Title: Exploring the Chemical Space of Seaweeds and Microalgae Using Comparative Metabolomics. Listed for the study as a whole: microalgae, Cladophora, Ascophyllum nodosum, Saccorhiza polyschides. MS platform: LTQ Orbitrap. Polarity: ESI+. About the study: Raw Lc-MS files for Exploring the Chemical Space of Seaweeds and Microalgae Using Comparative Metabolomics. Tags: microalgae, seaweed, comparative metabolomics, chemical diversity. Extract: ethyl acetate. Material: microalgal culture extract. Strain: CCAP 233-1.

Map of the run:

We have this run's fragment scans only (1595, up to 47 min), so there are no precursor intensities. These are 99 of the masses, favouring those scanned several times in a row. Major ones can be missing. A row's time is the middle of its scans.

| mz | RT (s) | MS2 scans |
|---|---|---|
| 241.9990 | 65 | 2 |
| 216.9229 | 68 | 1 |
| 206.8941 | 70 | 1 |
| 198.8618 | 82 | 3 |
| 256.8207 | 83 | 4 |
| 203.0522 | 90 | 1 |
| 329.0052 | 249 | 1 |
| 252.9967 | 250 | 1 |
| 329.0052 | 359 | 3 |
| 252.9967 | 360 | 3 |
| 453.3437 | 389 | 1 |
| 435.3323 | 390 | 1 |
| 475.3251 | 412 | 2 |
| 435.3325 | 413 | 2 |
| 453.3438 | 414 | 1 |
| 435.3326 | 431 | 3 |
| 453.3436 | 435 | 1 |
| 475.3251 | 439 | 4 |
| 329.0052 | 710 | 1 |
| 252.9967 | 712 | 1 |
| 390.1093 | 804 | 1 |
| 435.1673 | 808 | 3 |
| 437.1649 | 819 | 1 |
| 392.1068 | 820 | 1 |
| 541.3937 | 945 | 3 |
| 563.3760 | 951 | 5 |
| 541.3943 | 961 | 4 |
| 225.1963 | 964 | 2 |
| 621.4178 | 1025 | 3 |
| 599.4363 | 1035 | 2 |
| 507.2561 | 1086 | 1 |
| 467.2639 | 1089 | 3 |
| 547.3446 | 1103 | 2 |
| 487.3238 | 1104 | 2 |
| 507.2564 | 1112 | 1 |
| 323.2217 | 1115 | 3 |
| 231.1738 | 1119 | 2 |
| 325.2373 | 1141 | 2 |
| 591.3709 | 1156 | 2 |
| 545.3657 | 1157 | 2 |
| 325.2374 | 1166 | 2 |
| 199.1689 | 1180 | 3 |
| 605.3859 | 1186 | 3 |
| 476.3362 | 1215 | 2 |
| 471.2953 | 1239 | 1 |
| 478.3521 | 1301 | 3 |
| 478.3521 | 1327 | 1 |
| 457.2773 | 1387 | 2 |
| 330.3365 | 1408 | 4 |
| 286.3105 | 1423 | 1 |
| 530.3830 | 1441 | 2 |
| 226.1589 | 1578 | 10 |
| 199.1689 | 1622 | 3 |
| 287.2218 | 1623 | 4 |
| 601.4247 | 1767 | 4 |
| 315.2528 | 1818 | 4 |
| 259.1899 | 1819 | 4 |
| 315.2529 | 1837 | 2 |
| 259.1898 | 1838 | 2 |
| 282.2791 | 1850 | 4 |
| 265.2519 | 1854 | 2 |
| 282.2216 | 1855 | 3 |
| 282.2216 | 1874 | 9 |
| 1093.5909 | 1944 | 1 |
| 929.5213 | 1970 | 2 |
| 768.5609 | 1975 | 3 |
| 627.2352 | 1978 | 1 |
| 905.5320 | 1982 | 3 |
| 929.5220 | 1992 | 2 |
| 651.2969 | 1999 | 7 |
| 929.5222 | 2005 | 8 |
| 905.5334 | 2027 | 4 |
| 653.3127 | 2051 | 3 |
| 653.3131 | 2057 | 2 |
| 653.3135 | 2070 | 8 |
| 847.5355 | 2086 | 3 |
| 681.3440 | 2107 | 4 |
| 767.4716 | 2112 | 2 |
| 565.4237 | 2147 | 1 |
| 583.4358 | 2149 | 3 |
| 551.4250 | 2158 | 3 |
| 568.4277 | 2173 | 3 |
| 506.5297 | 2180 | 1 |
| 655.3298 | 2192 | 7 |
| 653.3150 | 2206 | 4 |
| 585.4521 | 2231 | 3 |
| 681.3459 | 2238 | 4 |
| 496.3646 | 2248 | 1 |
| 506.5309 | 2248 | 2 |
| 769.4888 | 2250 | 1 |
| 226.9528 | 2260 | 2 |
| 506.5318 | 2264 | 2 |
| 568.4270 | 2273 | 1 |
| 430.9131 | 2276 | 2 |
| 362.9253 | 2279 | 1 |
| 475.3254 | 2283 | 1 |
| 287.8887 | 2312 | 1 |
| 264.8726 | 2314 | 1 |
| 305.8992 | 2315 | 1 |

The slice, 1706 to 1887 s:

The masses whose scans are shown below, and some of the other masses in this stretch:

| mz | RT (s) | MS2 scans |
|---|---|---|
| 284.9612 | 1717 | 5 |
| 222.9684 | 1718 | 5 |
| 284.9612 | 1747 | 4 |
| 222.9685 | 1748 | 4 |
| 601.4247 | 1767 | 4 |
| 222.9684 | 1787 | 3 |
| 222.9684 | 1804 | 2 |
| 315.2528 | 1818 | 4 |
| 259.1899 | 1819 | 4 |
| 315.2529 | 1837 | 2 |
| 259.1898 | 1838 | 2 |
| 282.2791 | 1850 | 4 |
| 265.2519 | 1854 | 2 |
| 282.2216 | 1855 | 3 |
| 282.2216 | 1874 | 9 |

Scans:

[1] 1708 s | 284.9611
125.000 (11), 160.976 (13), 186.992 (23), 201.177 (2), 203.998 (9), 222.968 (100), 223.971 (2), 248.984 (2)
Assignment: Neutral formula C6H12Cl3O4P ([M+H]+); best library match Tris(2-chloroethyl) phosphate, SMILES O=P(OCCCl)(OCCCl)OCCCl.
Assigned peaks: m/z 248.984 C6H12Cl2O4P+ (HCl lost)

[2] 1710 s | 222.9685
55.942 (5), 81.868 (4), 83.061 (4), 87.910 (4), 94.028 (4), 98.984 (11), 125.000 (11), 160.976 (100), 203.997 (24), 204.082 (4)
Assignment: The ion is C4H10Cl2O4P+. May be an in-source fragment. Estimated probability 0.95.

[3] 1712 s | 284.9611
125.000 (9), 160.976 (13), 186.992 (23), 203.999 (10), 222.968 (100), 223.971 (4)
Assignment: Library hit: Tris(2-chloroethyl) phosphate; C6H12Cl3O4P; [M+H]+; O=P(OCCCl)(OCCCl)OCCCl. No standard was run, so an isomer is possible. (Organic acids and derivatives / Organic phosphoric acids and derivatives)

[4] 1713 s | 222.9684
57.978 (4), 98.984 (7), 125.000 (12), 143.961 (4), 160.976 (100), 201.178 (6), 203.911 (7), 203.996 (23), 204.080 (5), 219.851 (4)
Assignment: The ion is C4H10Cl2O4P+. May be an in-source fragment. Estimated probability 0.95.

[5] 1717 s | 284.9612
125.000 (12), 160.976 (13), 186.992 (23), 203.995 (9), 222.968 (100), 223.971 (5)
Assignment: Tris(2-chloroethyl) phosphate, C6H12Cl3O4P, [M+H]+, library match (level 2). SMILES O=P(OCCCl)(OCCCl)OCCCl

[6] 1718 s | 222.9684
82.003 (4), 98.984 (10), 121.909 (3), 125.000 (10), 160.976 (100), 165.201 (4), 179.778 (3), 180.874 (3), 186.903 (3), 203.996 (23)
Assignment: The ion is C4H10Cl2O4P+. May be an in-source fragment. Estimated probability 0.95.

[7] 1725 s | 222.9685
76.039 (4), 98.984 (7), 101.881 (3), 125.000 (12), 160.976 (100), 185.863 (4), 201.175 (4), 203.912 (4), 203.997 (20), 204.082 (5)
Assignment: The ion is C4H10Cl2O4P+. May be an in-source fragment. Estimated probability 0.95.

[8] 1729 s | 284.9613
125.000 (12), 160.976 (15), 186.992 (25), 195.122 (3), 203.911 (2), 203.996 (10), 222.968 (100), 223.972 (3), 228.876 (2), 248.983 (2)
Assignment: Level 2: Tris(2-chloroethyl) phosphate | C6H12Cl3O4P | [M+H]+ | O=P(OCCCl)(OCCCl)OCCCl

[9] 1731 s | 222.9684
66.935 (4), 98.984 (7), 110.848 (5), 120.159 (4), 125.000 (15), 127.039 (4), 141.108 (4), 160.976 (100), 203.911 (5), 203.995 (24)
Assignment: Tentatively Bis(2-chloroethyl) phosphate, O=P(O)(OCCCl)OCCCl or a related isomer (C4H9Cl2O4P, [M+H]+). This scan alone may not settle the call. Estimated probability 0.62.
Ranked candidates for C4H9Cl2O4P [M+H]+: Bis(2-chloroethyl) phosphate, O=P(O)(OCCCl)OCCCl (0.27) | something else (0.73)

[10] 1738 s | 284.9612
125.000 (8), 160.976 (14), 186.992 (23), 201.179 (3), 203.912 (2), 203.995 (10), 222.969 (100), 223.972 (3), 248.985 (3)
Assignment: [M+H]+, C6H12Cl3O4P, O=P(OCCCl)(OCCCl)OCCCl, Tris(2-chloroethyl) phosphate [level 2] Stereochemistry is not determined.
Assigned peaks: m/z 248.985 C6H12Cl2O4P+ (HCl lost)

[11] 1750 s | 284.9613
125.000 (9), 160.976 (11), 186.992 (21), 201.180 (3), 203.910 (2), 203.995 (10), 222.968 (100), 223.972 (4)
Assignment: Putatively Tris(2-chloroethyl) phosphate (C6H12Cl3O4P, [M+H]+): O(CCCl)P(=O)(OCCCl)OCCCl

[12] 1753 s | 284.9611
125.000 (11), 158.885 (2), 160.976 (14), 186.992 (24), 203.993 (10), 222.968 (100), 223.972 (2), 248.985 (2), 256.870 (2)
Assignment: C6H12Cl3O4P, seen as [M+H]+. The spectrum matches Tris(2-chloroethyl) phosphate, O=P(OCCCl)(OCCCl)OCCCl (MSI level 2).

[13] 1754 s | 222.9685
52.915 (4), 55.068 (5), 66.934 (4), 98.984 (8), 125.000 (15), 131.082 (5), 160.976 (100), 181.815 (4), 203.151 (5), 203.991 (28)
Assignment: The ion is C4H10Cl2O4P+. May be an in-source fragment. Estimated probability 0.95.

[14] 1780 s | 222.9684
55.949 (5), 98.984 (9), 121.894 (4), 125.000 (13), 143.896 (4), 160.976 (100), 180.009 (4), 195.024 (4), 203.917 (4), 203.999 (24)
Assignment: The ion is C4H10Cl2O4P+. May be an in-source fragment. Estimated probability 0.95.

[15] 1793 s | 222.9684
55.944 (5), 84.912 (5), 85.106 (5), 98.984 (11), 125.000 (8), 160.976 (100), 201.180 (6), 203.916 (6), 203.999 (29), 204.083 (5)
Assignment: The ion is C4H10Cl2O4P+. May be an in-source fragment. Estimated probability 0.92.

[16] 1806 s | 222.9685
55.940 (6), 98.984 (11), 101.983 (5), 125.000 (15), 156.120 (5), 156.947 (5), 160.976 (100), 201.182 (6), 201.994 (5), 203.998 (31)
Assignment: The ion is C4H10Cl2O4P+. May be an in-source fragment. Estimated probability 0.95.

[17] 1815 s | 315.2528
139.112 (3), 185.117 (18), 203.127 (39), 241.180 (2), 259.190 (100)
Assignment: Likely Dibutyl sebacate, CCCCOC(=O)CCCCCCCCC(=O)OCCCC (C18H34O4, [M+H]+). Estimated probability 0.87. Class: Fatty Acyls.
Ranked candidates for C18H34O4 [M+H]+: Dibutyl sebacate, CCCCOC(=O)CCCCCCCCC(=O)OCCCC (0.87) | something else (0.13)
Assigned peaks: m/z 259.190 C14H27O4+ from *OC(=O)CCCCCCCCC(=O)OCCCC | m/z 203.127 C10H19O4+ | m/z 185.117 C10H17O3+

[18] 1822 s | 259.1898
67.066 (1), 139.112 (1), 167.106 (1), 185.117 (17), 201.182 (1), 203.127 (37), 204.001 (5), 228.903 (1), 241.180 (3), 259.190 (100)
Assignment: C14H27O4+; most likely C14H26O4 as [M+H]+. No structure assigned. This scan alone may not settle the call. Estimated probability 0.79.
Ranked candidates for C14H26O4 [M+H]+: dibutyladipate, CCCCOC(=O)CCCCC(=O)OCCCC (0.08) | Diisobutyl adipate, CC(C)COC(=O)CCCCC(=O)OCC(C)C (0.04) | 10-butoxy-10-oxodecanoic acid, CCCCOC(=O)CCCCCCCCC(=O)O (in silico) (0.03) | something else (0.85)
Assigned peaks: m/z 259.190 C14H27O4+ (precursor) | m/z 241.180 C14H25O3+ (H2O lost) | m/z 203.127 C10H19O4+ (C4H8 lost) | m/z 185.117 C10H17O3+ (C4H10O lost)

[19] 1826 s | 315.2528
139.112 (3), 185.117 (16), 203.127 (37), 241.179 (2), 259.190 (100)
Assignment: Likely Dibutyl sebacate, CCCCOC(=O)CCCCCCCCC(=O)OCCCC (C18H34O4, [M+H]+). Estimated probability 0.87. Class: Fatty Acyls.
Ranked candidates for C18H34O4 [M+H]+: Dibutyl sebacate, CCCCOC(=O)CCCCCCCCC(=O)OCCCC (0.87) | something else (0.13)
Assigned peaks: m/z 259.190 C14H27O4+ from *OC(=O)CCCCCCCCC(=O)OCCCC | m/z 203.127 C10H19O4+ | m/z 185.117 C10H17O3+

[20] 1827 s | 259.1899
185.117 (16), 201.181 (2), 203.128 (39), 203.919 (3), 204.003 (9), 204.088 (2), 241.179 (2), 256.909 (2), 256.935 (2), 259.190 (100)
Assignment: C14H27O4+; most likely C14H26O4 as [M+H]+. No structure assigned. This scan alone may not settle the call. Estimated probability 0.77.
Ranked candidates for C14H26O4 [M+H]+: dibutyladipate, CCCCOC(=O)CCCCC(=O)OCCCC (0.07) | Diisobutyl adipate, CC(C)COC(=O)CCCCC(=O)OCC(C)C (0.03) | 10-butoxy-10-oxodecanoic acid, CCCCOC(=O)CCCCCCCCC(=O)O (in silico) (0.03) | something else (0.87)
Assigned peaks: m/z 259.190 C14H27O4+ (precursor) | m/z 241.179 C14H25O3+ (H2O lost) | m/z 203.128 C10H19O4+ (C4H8 lost) | m/z 185.117 C10H17O3+ (C4H10O lost)

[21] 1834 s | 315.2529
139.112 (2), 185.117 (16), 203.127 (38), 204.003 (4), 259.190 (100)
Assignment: Likely Dibutyl sebacate, CCCCOC(=O)CCCCCCCCC(=O)OCCCC (C18H34O4, [M+H]+). Estimated probability 0.87. Class: Fatty Acyls.
Ranked candidates for C18H34O4 [M+H]+: Dibutyl sebacate, CCCCOC(=O)CCCCCCCCC(=O)OCCCC (0.87) | something else (0.13)
Assigned peaks: m/z 259.190 C14H27O4+ from *OC(=O)CCCCCCCCC(=O)OCCCC | m/z 203.127 C10H19O4+ | m/z 185.117 C10H17O3+

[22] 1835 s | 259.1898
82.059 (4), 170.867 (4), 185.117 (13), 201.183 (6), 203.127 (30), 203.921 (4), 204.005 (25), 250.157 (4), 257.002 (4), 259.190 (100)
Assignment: Ion formula probably C14H27O4+. This scan alone may not settle the call.

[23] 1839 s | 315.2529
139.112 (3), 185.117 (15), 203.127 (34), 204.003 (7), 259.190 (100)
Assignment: Likely Dibutyl sebacate, CCCCOC(=O)CCCCCCCCC(=O)OCCCC (C18H34O4, [M+H]+). Estimated probability 0.86. Class: Fatty Acyls.
Ranked candidates for C18H34O4 [M+H]+: Dibutyl sebacate, CCCCOC(=O)CCCCCCCCC(=O)OCCCC (0.86) | something else (0.14)
Assigned peaks: m/z 259.190 C14H27O4+ from *OC(=O)CCCCCCCCC(=O)OCCCC | m/z 203.127 C10H19O4+ | m/z 185.117 C10H17O3+

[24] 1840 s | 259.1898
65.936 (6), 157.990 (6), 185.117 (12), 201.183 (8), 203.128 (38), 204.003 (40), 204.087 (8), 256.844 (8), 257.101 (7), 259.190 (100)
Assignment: Ion formula probably C14H27O4+. This scan alone may not settle the call.

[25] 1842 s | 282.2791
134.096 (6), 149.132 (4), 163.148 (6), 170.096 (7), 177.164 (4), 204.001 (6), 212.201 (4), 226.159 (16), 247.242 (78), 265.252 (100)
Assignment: The ion is C18H36NO+. Estimated probability 1.00.
Assigned peaks: m/z 265.252 C18H33O+ (NH3 lost) | m/z 247.242 C18H31+ (H2O + NH3 lost) | m/z 149.132 C11H17+

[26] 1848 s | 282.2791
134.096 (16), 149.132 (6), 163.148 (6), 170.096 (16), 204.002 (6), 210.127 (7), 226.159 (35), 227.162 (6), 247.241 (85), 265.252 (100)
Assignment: The ion is C18H36NO+. Estimated probability 1.00.
Assigned peaks: m/z 265.252 C18H33O+ (NH3 lost) | m/z 247.241 C18H31+ (H2O + NH3 lost) | m/z 149.132 C11H17+

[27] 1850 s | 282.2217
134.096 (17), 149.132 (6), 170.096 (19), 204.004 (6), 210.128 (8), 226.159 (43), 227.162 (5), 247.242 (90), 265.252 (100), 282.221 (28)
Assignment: C20H28N+; most likely C20H27N as [M+H]+. No structure assigned. Much of the strong signal is not assigned to this ion.

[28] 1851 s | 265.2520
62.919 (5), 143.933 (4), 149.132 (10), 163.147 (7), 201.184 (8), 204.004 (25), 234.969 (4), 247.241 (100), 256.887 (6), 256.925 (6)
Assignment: Ranked ion formulas (unconfirmed): C18H33O+ 0.66. If C18H33O+: fragments: 247.241 C18H31+, 163.147 C12H19+, 149.132 C11H17+. Precursor loses H2O to 247.241.

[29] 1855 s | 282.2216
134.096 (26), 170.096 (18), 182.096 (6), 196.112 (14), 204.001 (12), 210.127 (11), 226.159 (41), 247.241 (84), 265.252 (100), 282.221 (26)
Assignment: C20H28N+; most likely C20H27N as [M+H]+. No structure assigned. Much of the strong signal is not assigned to this ion.

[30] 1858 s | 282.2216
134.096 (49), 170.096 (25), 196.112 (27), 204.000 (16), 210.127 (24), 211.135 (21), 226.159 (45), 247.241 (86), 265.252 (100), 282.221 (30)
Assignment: C20H28N+; most likely C20H27N as [M+H]+. No structure assigned. Estimated probability 0.96.
Assigned peaks: m/z 282.221 C20H28N+ (precursor) | m/z 226.159 C16H20N+ (C4H8 lost) | m/z 211.135 C15H17N+• | m/z 210.127 C15H16N+ (C5H12 lost) | m/z 196.112 C14H14N+ (C6H14 lost) | m/z 170.096 C12H12N+ | m/z 134.096 C9H12N+

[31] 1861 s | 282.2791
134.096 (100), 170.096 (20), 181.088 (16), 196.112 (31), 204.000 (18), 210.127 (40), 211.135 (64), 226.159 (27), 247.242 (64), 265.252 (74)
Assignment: Ion formula probably C18H36NO+.

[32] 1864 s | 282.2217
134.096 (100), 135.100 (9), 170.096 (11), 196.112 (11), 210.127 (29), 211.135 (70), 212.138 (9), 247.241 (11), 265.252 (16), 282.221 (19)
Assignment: C20H28N+; most likely C20H27N as [M+H]+. No structure assigned. Estimated probability 0.98. Class: Benzene and substituted derivatives.
Ranked candidates for C20H27N [M+H]+: N-phenyl-4-(2,4,4-trimethylpentan-2-yl)aniline, CC(C)(C)CC(C)(C)c1ccc(Nc2ccccc2)cc1 (0.32) | DBDPA, CC(C)(C)c1ccc(Nc2ccc(C(C)(C)C)cc2)cc1 (0.04) | something else (0.64)
Assigned peaks: m/z 282.221 C20H28N+ (precursor) | m/z 211.135 C15H17N+• | m/z 210.127 C15H16N+ (C5H12 lost) | m/z 196.112 C14H14N+ (C6H14 lost) | m/z 170.096 C12H12N+ | m/z 134.096 C9H12N+

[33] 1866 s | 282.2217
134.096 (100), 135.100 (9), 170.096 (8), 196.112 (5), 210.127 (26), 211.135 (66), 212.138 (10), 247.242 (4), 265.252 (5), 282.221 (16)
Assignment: C20H28N+; most likely C20H27N as [M+H]+. No structure assigned. Estimated probability 0.99. Class: Benzene and substituted derivatives.
Ranked candidates for C20H27N [M+H]+: N-phenyl-4-(2,4,4-trimethylpentan-2-yl)aniline, CC(C)(C)CC(C)(C)c1ccc(Nc2ccccc2)cc1 (0.32) | DBDPA, CC(C)(C)c1ccc(Nc2ccc(C(C)(C)C)cc2)cc1 (0.04) | something else (0.64)
Assigned peaks: m/z 282.221 C20H28N+ (precursor) | m/z 211.135 C15H17N+• | m/z 210.127 C15H16N+ (C5H12 lost) | m/z 196.112 C14H14N+ (C6H14 lost) | m/z 170.096 C12H12N+ | m/z 134.096 C9H12N+

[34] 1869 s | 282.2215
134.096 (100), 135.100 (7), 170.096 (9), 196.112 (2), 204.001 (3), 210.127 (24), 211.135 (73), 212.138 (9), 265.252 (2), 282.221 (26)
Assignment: C20H28N+; most likely C20H27N as [M+H]+. No structure assigned. Estimated probability 0.99. Class: Benzene and substituted derivatives.
Ranked candidates for C20H27N [M+H]+: N-phenyl-4-(2,4,4-trimethylpentan-2-yl)aniline, CC(C)(C)CC(C)(C)c1ccc(Nc2ccccc2)cc1 (0.32) | DBDPA, CC(C)(C)c1ccc(Nc2ccc(C(C)(C)C)cc2)cc1 (0.04) | something else (0.64)
Assigned peaks: m/z 282.221 C20H28N+ (precursor) | m/z 211.135 C15H17N+• | m/z 210.127 C15H16N+ (C5H12 lost) | m/z 170.096 C12H12N+ | m/z 134.096 C9H12N+

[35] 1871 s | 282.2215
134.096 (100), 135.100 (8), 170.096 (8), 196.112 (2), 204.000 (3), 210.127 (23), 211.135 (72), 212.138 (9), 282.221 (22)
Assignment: C20H28N+; most likely C20H27N as [M+H]+. No structure assigned. Estimated probability 0.99.
Ranked candidates for C20H27N [M+H]+: N-phenyl-4-(2,4,4-trimethylpentan-2-yl)aniline, CC(C)(C)CC(C)(C)c1ccc(Nc2ccccc2)cc1 (0.32) | DBDPA, CC(C)(C)c1ccc(Nc2ccc(C(C)(C)C)cc2)cc1 (0.04) | something else (0.64)
Assigned peaks: m/z 282.221 C20H28N+ (precursor) | m/z 211.135 C15H17N+• | m/z 210.127 C15H16N+ (C5H12 lost) | m/z 170.096 C12H12N+ | m/z 134.096 C9H12N+

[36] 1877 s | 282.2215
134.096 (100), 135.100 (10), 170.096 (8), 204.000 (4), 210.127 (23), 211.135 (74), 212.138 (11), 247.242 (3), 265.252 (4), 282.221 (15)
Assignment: C20H28N+; most likely C20H27N as [M+H]+. No structure assigned. Estimated probability 0.99. Class: Benzene and substituted derivatives.
Ranked candidates for C20H27N [M+H]+: N-phenyl-4-(2,4,4-trimethylpentan-2-yl)aniline, CC(C)(C)CC(C)(C)c1ccc(Nc2ccccc2)cc1 (0.32) | DBDPA, CC(C)(C)c1ccc(Nc2ccc(C(C)(C)C)cc2)cc1 (0.04) | something else (0.64)
Assigned peaks: m/z 282.221 C20H28N+ (precursor) | m/z 211.135 C15H17N+• | m/z 210.127 C15H16N+ (C5H12 lost) | m/z 170.096 C12H12N+ | m/z 134.096 C9H12N+

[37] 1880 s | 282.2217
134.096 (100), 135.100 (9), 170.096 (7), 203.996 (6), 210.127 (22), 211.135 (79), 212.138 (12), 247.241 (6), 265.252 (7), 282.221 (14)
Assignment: C20H28N+; most likely C20H27N as [M+H]+. No structure assigned. Estimated probability 0.99. Class: Benzene and substituted derivatives.
Ranked candidates for C20H27N [M+H]+: N-phenyl-4-(2,4,4-trimethylpentan-2-yl)aniline, CC(C)(C)CC(C)(C)c1ccc(Nc2ccccc2)cc1 (0.32) | DBDPA, CC(C)(C)c1ccc(Nc2ccc(C(C)(C)C)cc2)cc1 (0.04) | something else (0.64)
Assigned peaks: m/z 282.221 C20H28N+ (precursor) | m/z 211.135 C15H17N+• | m/z 210.127 C15H16N+ (C5H12 lost) | m/z 170.096 C12H12N+ | m/z 134.096 C9H12N+

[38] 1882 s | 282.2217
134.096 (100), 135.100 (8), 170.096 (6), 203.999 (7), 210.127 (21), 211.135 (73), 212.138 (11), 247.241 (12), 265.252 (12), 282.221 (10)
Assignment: C20H28N+; most likely C20H27N as [M+H]+. No structure assigned. This scan alone may not settle the call. Estimated probability 0.91.
Ranked candidates for C20H27N [M+H]+: N-phenyl-4-(2,4,4-trimethylpentan-2-yl)aniline, CC(C)(C)CC(C)(C)c1ccc(Nc2ccccc2)cc1 (0.23) | DBDPA, CC(C)(C)c1ccc(Nc2ccc(C(C)(C)C)cc2)cc1 (0.15) | 4-(2-methylheptan-2-yl)-N-phenylaniline, CCCCCC(C)(C)c1ccc(Nc2ccccc2)cc1 (0.06) | something else (0.56)
Assigned peaks: m/z 282.221 C20H28N+ (precursor) | m/z 211.135 C15H17N+• | m/z 210.127 C15H16N+ (C5H12 lost) | m/z 170.096 C12H12N+ | m/z 134.096 C9H12N+

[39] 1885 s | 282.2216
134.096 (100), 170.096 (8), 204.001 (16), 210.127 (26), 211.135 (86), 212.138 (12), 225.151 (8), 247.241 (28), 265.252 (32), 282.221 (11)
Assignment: C20H28N+; most likely C20H27N as [M+H]+. No structure assigned. Estimated probability 0.96.
Ranked candidates for C20H27N [M+H]+: N-phenyl-4-(2,4,4-trimethylpentan-2-yl)aniline, CC(C)(C)CC(C)(C)c1ccc(Nc2ccccc2)cc1 (0.32) | DBDPA, CC(C)(C)c1ccc(Nc2ccc(C(C)(C)C)cc2)cc1 (0.04) | something else (0.64)
Assigned peaks: m/z 282.221 C20H28N+ (precursor) | m/z 211.135 C15H17N+• | m/z 210.127 C15H16N+ (C5H12 lost) | m/z 170.096 C12H12N+ | m/z 134.096 C9H12N+

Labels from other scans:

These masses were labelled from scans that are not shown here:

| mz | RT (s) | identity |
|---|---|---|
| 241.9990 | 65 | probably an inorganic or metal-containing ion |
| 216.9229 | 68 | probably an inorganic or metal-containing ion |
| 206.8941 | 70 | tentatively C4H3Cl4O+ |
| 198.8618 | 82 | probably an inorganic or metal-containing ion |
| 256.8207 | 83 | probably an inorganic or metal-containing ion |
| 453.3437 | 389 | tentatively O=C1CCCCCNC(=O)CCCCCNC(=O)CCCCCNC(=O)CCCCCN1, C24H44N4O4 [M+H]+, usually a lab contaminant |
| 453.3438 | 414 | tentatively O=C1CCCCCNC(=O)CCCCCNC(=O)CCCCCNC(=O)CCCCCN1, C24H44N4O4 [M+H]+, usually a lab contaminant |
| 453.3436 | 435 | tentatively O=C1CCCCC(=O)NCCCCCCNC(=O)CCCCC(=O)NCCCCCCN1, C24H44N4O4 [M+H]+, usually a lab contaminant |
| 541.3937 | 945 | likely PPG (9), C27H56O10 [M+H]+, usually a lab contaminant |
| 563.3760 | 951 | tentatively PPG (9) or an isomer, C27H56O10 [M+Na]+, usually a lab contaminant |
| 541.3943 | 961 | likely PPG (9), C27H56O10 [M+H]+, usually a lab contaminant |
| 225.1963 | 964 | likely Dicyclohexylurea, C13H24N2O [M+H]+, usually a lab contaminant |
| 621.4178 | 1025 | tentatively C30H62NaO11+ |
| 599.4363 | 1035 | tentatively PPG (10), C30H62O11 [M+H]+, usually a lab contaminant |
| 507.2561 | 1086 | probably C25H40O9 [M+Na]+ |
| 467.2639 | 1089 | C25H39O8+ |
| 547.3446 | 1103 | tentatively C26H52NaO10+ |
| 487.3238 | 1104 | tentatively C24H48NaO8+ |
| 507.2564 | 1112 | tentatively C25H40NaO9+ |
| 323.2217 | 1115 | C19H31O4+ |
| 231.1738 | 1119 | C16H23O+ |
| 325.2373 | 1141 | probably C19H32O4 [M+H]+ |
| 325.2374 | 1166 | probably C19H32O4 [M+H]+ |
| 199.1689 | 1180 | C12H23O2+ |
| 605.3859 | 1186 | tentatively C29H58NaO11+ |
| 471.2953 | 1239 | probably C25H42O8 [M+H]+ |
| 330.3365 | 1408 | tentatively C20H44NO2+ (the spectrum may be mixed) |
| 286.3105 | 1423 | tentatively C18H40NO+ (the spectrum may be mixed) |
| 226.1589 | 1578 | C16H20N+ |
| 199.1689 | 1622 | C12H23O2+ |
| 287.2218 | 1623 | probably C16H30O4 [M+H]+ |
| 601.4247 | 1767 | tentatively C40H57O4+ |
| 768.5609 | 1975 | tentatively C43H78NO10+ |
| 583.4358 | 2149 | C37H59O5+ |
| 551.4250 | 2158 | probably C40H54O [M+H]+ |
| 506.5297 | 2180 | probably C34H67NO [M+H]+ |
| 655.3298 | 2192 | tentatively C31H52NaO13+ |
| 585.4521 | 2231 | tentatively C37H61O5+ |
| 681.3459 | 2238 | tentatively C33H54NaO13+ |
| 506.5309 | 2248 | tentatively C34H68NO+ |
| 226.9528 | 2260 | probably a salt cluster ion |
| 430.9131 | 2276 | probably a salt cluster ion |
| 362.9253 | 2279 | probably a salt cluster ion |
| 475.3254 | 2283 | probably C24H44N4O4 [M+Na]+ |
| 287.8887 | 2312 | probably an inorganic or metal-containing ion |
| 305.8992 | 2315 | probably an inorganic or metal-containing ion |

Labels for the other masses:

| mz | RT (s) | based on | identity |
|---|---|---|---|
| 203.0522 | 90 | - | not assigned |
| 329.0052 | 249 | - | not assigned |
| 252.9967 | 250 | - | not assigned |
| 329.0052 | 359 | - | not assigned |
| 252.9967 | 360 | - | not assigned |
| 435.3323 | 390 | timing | probably [M+H-H2O]+ of the molecule that gives 453.3437 (tentatively O=C1CCCCCNC(=O)CCCCCNC(=O)CCCCCNC(=O)CCCCCN1), usually a lab contaminant |
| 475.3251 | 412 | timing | probably [M+Na]+ of the molecule that gives 453.3438 (tentatively O=C1CCCCCNC(=O)CCCCCNC(=O)CCCCCNC(=O)CCCCCN1), usually a lab contaminant |
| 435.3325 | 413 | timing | probably [M+H-H2O]+ of the molecule that gives 453.3438 (tentatively O=C1CCCCCNC(=O)CCCCCNC(=O)CCCCCNC(=O)CCCCCN1), usually a lab contaminant |
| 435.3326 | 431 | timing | probably [M+H-H2O]+ of the molecule that gives 453.3436 (tentatively O=C1CCCCC(=O)NCCCCCCNC(=O)CCCCC(=O)NCCCCCCN1), usually a lab contaminant |
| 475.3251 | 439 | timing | probably [M+Na]+ of the molecule that gives 453.3436 (tentatively O=C1CCCCC(=O)NCCCCCCNC(=O)CCCCC(=O)NCCCCCCN1), usually a lab contaminant |
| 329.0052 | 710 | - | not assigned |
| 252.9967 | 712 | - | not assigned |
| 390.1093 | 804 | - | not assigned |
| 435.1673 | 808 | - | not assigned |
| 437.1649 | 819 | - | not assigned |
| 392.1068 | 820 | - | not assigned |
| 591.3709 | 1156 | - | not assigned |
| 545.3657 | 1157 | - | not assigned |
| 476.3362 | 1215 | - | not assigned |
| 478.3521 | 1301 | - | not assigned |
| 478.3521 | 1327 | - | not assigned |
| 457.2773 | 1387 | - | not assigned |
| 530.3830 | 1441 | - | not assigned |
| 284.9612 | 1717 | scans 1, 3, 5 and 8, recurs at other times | putatively Tris(2-chloroethyl) phosphate, C6H12Cl3O4P [M+H]+, usually a lab contaminant (perhaps background, or a peak's tail) |
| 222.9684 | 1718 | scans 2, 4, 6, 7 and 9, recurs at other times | tentatively Bis(2-chloroethyl) phosphate or an isomer, C4H9Cl2O4P [M+H]+, usually a lab contaminant (perhaps background, or a peak's tail) |
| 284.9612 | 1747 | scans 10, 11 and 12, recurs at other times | putatively Tris(2-chloroethyl) phosphate, C6H12Cl3O4P [M+H]+, usually a lab contaminant (perhaps background, or a peak's tail) |
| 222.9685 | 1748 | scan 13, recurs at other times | probably C4H10Cl2O4P+ (perhaps background, or a peak's tail) |
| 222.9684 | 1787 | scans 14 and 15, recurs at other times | probably C4H10Cl2O4P+ (perhaps background, or a peak's tail) |
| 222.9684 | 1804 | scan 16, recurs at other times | probably C4H10Cl2O4P+ (perhaps background, or a peak's tail) |
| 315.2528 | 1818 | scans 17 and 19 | likely Dibutyl sebacate, C18H34O4 [M+H]+, usually a lab contaminant |
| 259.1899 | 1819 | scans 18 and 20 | probably C14H26O4 [M+H]+ |
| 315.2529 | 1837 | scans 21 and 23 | likely Dibutyl sebacate, C18H34O4 [M+H]+, usually a lab contaminant |
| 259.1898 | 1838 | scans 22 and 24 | tentatively C14H27O4+ |
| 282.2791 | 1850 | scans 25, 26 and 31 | C18H36NO+ |
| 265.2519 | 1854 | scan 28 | not assigned |
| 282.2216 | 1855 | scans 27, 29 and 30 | probably C20H27N [M+H]+ (the spectrum may be mixed) |
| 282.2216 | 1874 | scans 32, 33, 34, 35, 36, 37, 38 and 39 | probably C20H27N [M+H]+ |
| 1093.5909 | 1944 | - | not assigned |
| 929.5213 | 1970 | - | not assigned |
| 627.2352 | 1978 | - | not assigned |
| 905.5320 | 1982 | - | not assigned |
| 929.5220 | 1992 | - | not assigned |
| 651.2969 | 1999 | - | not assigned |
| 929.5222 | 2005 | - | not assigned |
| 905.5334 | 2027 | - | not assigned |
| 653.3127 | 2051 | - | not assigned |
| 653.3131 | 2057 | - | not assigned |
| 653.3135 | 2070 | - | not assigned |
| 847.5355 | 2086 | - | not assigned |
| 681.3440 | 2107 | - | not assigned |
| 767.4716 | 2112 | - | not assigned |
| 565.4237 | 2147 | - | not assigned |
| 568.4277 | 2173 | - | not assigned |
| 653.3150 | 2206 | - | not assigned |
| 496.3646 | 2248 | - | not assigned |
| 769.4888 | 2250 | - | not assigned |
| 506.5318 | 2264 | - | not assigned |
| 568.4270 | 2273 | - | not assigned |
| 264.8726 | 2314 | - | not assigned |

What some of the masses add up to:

- At 389 s, 2 masses probably come from one molecule, tentatively O=C1CCCCCNC(=O)CCCCCNC(=O)CCCCCNC(=O)CCCCCN1 (C24H44N4O4), usually a lab contaminant: 453.3437 [M+H]+ and 435.3323 [M+H-H2O]+.
- At 414 s, 3 masses probably come from one molecule, tentatively O=C1CCCCCNC(=O)CCCCCNC(=O)CCCCCNC(=O)CCCCCN1 (C24H44N4O4), usually a lab contaminant: 453.3438 [M+H]+, 475.3251 [M+Na]+ and 435.3325 [M+H-H2O]+.
- At 435 s, 3 masses probably come from one molecule, tentatively O=C1CCCCC(=O)NCCCCCCNC(=O)CCCCC(=O)NCCCCCCN1 (C24H44N4O4), usually a lab contaminant: 453.3436 [M+H]+, 475.3251 [M+Na]+ and 435.3326 [M+H-H2O]+.